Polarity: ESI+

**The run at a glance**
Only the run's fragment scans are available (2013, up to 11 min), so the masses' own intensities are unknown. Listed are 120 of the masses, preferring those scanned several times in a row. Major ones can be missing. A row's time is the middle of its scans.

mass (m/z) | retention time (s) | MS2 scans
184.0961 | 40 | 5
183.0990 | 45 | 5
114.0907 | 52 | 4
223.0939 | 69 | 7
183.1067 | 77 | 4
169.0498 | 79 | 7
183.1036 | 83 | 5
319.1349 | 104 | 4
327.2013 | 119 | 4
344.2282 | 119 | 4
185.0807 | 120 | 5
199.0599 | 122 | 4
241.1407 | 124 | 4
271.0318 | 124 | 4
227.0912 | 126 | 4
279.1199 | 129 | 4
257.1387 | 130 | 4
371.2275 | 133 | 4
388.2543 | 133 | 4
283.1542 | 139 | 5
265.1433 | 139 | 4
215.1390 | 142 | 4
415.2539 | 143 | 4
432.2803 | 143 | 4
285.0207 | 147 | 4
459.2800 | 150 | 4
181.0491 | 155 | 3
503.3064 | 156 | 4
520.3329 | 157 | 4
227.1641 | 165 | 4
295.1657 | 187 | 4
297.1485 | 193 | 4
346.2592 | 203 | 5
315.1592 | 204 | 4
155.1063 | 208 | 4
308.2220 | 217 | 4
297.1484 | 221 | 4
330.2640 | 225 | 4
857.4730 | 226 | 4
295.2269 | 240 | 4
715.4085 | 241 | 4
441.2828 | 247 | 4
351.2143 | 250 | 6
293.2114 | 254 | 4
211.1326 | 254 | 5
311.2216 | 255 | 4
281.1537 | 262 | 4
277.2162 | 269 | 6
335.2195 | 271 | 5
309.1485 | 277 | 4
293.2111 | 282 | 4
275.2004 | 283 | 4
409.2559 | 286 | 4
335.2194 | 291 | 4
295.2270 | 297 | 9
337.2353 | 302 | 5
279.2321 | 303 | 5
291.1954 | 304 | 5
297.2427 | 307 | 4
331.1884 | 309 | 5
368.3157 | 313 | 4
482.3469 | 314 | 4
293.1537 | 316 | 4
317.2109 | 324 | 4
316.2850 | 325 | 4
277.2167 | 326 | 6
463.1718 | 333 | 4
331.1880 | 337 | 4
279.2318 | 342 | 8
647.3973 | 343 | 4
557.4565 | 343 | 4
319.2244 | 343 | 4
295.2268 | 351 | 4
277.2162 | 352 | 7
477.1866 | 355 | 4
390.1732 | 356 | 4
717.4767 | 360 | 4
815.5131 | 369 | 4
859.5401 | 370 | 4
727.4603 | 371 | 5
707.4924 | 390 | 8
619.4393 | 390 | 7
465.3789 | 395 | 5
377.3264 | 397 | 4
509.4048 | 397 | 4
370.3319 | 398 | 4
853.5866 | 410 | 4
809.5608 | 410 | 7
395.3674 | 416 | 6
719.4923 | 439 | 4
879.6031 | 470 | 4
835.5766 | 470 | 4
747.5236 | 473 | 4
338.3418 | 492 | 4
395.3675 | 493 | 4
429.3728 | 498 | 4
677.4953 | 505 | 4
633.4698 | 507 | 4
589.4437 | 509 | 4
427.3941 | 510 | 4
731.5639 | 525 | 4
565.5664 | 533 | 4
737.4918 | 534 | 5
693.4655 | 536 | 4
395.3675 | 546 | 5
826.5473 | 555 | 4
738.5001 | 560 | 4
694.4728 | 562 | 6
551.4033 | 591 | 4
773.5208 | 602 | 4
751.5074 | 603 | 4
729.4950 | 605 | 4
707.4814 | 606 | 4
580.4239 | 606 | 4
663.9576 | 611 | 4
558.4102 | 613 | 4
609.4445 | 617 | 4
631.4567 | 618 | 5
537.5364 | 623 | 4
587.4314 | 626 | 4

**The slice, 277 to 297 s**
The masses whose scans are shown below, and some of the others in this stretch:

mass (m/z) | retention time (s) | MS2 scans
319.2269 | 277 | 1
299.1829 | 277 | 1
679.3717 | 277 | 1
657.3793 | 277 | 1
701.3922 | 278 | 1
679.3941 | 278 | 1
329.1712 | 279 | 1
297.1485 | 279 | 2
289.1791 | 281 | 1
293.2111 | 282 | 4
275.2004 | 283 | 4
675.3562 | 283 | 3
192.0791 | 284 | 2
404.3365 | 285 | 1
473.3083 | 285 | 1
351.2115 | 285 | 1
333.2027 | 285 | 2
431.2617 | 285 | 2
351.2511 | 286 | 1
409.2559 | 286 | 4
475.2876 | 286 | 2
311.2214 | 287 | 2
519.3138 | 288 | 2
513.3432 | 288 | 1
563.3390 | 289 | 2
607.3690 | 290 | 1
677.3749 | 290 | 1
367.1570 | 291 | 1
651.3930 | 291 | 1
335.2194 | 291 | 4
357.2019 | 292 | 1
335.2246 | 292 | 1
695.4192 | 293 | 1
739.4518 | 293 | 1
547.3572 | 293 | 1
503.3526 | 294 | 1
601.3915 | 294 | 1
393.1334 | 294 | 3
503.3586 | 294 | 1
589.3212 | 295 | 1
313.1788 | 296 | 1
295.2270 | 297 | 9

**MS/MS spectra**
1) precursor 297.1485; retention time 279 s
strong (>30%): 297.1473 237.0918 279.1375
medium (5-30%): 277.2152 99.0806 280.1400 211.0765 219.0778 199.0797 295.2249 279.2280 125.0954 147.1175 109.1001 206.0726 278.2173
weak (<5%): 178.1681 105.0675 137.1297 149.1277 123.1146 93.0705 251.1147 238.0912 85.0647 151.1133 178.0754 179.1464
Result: Best ion formula, uncertain: C19H21O3+.

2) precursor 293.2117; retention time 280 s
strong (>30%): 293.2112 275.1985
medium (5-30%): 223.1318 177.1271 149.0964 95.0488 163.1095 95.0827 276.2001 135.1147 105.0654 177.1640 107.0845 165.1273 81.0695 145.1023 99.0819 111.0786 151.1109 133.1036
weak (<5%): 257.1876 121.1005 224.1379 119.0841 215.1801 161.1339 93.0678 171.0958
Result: Ion formula C18H29O3+; adduct and structure open.
Assigned peaks:
293.2112 C18H29O3+ precursor
275.1985 C18H27O2+ (loss of H2O)
223.1318 C13H19O3+ (loss of C5H10)
177.1271 C12H17O+ (loss of C6H12O2)
165.1273 C11H17O+ (loss of C7H12O2)
151.1109 C10H15O+ (loss of C8H14O2)
149.0964 C10H13O+ (loss of C8H16O2)
121.1005 C9H13+ (loss of C9H16O3)
119.0841 C9H11+ (loss of C9H18O3)
107.0845 C8H11+ (loss of C10H18O3)
95.0488 C6H7O+ (loss of C12H22O2)
81.0695 C6H9+

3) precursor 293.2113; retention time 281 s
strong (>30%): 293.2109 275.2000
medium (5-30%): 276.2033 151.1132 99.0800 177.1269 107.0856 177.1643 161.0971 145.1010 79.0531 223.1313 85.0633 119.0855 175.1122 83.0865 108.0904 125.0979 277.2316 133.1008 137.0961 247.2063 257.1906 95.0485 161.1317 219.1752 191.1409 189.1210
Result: Ion formula C18H29O3+; adduct and structure open.
Assigned peaks:
293.2109 C18H29O3+ precursor
275.2000 C18H27O2+ (loss of H2O)
223.1313 C13H19O3+ (loss of C5H10)
177.1269 C12H17O+ (loss of C6H12O2)
161.1317 C12H17+ (loss of C6H12O3)
145.1010 C11H13+ (loss of C7H16O3)
137.0961 C9H13O+ (loss of C9H16O2)
133.1008 C10H13+ (loss of C8H16O3)
119.0855 C9H11+ (loss of C9H18O3)
107.0856 C8H11+ (loss of C10H18O3)
99.0800 C6H11O+ (loss of C12H18O2)
95.0485 C6H7O+ (loss of C12H22O2)
79.0531 C6H7+

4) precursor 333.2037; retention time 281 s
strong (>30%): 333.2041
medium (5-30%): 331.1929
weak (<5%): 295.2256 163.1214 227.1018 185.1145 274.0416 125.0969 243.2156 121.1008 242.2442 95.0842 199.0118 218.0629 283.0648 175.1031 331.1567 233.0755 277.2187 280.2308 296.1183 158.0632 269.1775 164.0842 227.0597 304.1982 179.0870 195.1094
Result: Best ion formula, uncertain: C18H30NaO4+. A better scan would help confirm this.

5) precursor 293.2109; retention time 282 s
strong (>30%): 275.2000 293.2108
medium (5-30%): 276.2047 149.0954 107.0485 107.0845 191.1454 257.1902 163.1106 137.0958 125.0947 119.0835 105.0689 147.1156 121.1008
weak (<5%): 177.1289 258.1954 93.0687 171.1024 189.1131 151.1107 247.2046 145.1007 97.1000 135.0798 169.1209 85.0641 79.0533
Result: Ion formula C18H29O3+; adduct and structure open.
Assigned peaks:
293.2108 C18H29O3+ precursor
275.2000 C18H27O2+ (loss of H2O)
163.1106 C11H15O+ (loss of C7H14O2)
151.1107 C10H15O+ (loss of C8H14O2)
149.0954 C10H13O+ (loss of C8H16O2)
147.1156 C11H15+ (loss of C7H14O3)
137.0958 C9H13O+ (loss of C9H16O2)
125.0947 C8H13O+ (loss of C10H16O2)
121.1008 C9H13+ (loss of C9H16O3)
107.0845 C8H11+ (loss of C10H18O3)
107.0485 C7H7O+ (loss of C11H22O2)
105.0689 C8H9+ (loss of C10H20O3)
93.0687 C7H9+

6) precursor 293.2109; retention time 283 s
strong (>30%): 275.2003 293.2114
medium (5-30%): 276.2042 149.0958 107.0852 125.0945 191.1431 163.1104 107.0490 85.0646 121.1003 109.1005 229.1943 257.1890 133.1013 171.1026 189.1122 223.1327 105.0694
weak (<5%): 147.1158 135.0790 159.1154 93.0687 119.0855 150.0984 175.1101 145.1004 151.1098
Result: Ion formula C18H29O3+; adduct and structure open.
Assigned peaks:
293.2114 C18H29O3+ precursor
275.2003 C18H27O2+ (loss of H2O)
257.1890 C18H25O+ (loss of 2 H2O)
229.1943 C17H25+ (loss of CH2O2 + H2O)
223.1327 C13H19O3+ (loss of C5H10)
191.1431 C13H19O+ (loss of C5H10O2)
163.1104 C11H15O+ (loss of C7H14O2)
159.1154 C12H15+ (loss of C6H14O3)
149.0958 C10H13O+ (loss of C8H16O2)
147.1158 C11H15+ (loss of C7H14O3)
135.0790 C9H11O+ (loss of C9H18O2)
133.1013 C10H13+ (loss of C8H16O3)
121.1003 C9H13+ (loss of C9H16O3)
109.1005 C8H13+ (loss of C10H16O3)
107.0852 C8H11+ (loss of C10H18O3)
107.0490 C7H7O+ (loss of C11H22O2)
105.0694 C8H9+ (loss of C10H20O3)
93.0687 C7H9+
85.0646 C5H9O+

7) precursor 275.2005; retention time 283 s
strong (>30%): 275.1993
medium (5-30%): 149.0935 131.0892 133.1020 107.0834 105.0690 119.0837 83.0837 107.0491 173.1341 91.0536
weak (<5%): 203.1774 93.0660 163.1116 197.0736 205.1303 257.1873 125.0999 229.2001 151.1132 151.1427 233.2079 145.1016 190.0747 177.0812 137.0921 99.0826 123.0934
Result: Ion formula C18H27O2+; adduct and structure open.

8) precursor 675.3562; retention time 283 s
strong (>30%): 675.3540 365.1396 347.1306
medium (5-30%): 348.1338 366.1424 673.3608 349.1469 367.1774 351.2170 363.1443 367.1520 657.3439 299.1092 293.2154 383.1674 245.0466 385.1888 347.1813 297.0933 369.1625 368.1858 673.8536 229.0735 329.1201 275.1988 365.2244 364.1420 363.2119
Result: Best ion formula, uncertain: C33H55O14+. A better scan would help confirm this.

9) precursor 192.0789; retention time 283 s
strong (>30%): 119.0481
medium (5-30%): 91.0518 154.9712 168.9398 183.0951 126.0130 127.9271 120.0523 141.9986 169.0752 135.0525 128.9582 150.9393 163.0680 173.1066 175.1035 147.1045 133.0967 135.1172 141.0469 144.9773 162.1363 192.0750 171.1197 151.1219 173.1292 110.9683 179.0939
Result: Small ions: 133.0967 C5H13N2O2+. Formula: undetermined. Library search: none.

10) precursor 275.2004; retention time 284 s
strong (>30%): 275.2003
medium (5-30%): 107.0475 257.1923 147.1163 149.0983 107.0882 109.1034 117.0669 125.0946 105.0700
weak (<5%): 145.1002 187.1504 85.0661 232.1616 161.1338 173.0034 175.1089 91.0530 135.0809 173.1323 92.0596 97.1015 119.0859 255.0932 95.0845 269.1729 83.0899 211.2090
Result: Ion formula C18H27O2+; adduct and structure open.

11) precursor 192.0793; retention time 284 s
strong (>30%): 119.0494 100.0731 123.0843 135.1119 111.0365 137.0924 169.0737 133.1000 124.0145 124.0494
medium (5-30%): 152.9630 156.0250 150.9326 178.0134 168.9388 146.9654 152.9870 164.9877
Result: Formula: undetermined. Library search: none.

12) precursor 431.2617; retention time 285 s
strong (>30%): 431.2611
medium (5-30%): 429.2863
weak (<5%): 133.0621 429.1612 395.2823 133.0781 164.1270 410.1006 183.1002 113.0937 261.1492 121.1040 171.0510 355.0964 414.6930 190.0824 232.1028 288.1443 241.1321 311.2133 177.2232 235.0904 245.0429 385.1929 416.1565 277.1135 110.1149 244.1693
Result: Best ion formula, uncertain: C20H40NaO8+. Another ion of the same compound would help confirm this.

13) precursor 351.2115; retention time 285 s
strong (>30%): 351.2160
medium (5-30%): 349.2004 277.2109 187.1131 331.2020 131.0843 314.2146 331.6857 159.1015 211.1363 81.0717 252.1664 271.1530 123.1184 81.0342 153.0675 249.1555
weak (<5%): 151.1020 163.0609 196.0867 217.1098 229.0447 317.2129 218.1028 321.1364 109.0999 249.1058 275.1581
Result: Neutral losses: C2H2O3 to 277.2109. Small ions: 159.1015 C8H15O3+, 131.0843 C10H11+. Formula: undetermined. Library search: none.

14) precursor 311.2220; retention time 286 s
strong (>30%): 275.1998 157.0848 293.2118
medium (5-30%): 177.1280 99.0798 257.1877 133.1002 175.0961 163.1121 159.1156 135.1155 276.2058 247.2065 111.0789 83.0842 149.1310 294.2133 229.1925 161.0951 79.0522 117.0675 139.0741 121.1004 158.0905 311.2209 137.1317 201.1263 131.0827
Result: Ion formula C18H31O4+; adduct and structure open.
Assigned peaks:
311.2209 C18H31O4+ precursor
275.1998 C18H27O2+ (loss of 2 H2O)
175.0961 C8H15O4+ (loss of C10H16)
161.0951 C11H13O+
159.1156 C12H15+
157.0848 C8H13O3+ (loss of C10H18O)
149.1310 C11H17+ (loss of C7H14O4)
139.0741 C8H11O2+ (loss of C10H20O2)
137.1317 C10H17+ (loss of C8H14O4)
135.1155 C10H15+ (loss of C8H16O4)
133.1002 C10H13+ (loss of C8H18O4)
121.1004 C9H13+ (loss of C9H18O4)
99.0798 C6H11O+
83.0842 C6H11+

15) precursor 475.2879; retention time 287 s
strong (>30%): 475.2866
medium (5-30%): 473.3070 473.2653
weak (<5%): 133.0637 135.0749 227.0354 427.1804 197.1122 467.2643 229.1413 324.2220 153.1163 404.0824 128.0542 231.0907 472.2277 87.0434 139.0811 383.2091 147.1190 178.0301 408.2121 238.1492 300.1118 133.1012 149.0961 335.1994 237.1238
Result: Small ions: 149.0961 C10H13O+, 133.1012 C10H13+, 87.0434 C4H7O2+. Formula: undetermined. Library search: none.

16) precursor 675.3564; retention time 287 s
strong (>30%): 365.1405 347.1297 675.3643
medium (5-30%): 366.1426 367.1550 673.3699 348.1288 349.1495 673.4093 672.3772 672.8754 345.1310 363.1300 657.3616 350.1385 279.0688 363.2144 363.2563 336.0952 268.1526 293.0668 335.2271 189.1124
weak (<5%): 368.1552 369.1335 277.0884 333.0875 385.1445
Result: Best ion formula, uncertain: C33H55O14+. A better scan would help confirm this.

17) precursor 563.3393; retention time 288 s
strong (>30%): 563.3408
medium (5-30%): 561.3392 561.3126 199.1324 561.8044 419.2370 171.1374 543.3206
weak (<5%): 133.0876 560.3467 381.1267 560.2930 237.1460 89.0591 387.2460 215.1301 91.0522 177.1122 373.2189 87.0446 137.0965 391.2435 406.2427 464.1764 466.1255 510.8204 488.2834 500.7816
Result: Best ion formula, uncertain: C26H52NaO11+. Another ion of the same compound would help confirm this.

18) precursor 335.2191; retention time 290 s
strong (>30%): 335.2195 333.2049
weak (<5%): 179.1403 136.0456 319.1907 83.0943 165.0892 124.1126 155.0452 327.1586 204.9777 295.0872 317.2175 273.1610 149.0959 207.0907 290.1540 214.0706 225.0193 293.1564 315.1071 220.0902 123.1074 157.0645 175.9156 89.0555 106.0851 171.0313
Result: Best ion formula, uncertain: C18H32NaO4+. A better scan would help confirm this.

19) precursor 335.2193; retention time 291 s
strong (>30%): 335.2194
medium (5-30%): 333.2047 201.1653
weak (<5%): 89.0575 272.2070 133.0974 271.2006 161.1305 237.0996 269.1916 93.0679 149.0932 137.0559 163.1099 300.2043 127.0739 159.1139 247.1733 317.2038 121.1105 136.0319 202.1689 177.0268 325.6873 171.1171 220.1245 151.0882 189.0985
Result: Best ion formula, uncertain: C18H32NaO4+.

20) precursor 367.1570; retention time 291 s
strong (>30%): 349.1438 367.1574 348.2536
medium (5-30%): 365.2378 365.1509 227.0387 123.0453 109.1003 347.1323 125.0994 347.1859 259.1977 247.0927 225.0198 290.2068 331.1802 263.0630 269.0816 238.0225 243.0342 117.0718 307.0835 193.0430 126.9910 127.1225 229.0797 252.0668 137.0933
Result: Neutral losses: HCl to 331.1802. Small ions: 127.1225 C7H15N2+, 109.1003 C8H13+. Formula: undetermined. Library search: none.

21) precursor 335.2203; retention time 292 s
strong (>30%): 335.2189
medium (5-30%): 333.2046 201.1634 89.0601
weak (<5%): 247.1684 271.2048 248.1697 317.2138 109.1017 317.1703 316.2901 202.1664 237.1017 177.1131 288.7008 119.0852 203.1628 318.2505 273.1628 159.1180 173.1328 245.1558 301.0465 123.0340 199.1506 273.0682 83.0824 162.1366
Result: Ion formula C20H31O4+; adduct and structure open. A better scan would help confirm this.

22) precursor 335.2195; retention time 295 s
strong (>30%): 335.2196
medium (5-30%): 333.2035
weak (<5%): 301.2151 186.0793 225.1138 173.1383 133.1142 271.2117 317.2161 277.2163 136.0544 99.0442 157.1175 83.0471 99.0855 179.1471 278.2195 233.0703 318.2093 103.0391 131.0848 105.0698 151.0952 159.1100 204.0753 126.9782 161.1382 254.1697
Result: Best ion formula, uncertain: C18H32NaO4+.

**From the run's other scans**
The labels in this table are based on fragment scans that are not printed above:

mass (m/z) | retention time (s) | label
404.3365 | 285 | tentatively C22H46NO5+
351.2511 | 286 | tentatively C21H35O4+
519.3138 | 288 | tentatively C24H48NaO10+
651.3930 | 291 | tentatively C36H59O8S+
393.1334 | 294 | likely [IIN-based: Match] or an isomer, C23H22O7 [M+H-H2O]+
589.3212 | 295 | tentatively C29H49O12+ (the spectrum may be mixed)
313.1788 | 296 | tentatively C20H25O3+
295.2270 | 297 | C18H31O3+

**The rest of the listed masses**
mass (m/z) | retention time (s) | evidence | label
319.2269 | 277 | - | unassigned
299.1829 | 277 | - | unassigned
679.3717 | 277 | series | probably a PEG-type polymer or detergent, one of a series 44.026 Da apart in neutral mass
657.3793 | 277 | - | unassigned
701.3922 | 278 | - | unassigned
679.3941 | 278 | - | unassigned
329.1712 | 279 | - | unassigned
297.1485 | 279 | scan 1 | tentatively C19H21O3+
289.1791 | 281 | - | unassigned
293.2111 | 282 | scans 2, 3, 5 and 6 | C18H29O3+
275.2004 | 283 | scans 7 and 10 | probably C18H27O2+
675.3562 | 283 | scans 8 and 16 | tentatively C33H55O14+
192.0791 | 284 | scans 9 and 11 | unassigned
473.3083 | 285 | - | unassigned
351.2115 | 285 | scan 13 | unassigned
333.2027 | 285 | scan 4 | tentatively C18H30NaO4+
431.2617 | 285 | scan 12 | tentatively C20H40NaO8+
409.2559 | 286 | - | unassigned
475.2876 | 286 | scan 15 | unassigned
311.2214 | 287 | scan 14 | C18H31O4+
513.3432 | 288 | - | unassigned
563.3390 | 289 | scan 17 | tentatively C26H52NaO11+
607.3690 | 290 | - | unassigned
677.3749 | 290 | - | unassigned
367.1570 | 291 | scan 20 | unassigned
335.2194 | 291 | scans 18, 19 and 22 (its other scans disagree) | tentatively C18H32NaO4+
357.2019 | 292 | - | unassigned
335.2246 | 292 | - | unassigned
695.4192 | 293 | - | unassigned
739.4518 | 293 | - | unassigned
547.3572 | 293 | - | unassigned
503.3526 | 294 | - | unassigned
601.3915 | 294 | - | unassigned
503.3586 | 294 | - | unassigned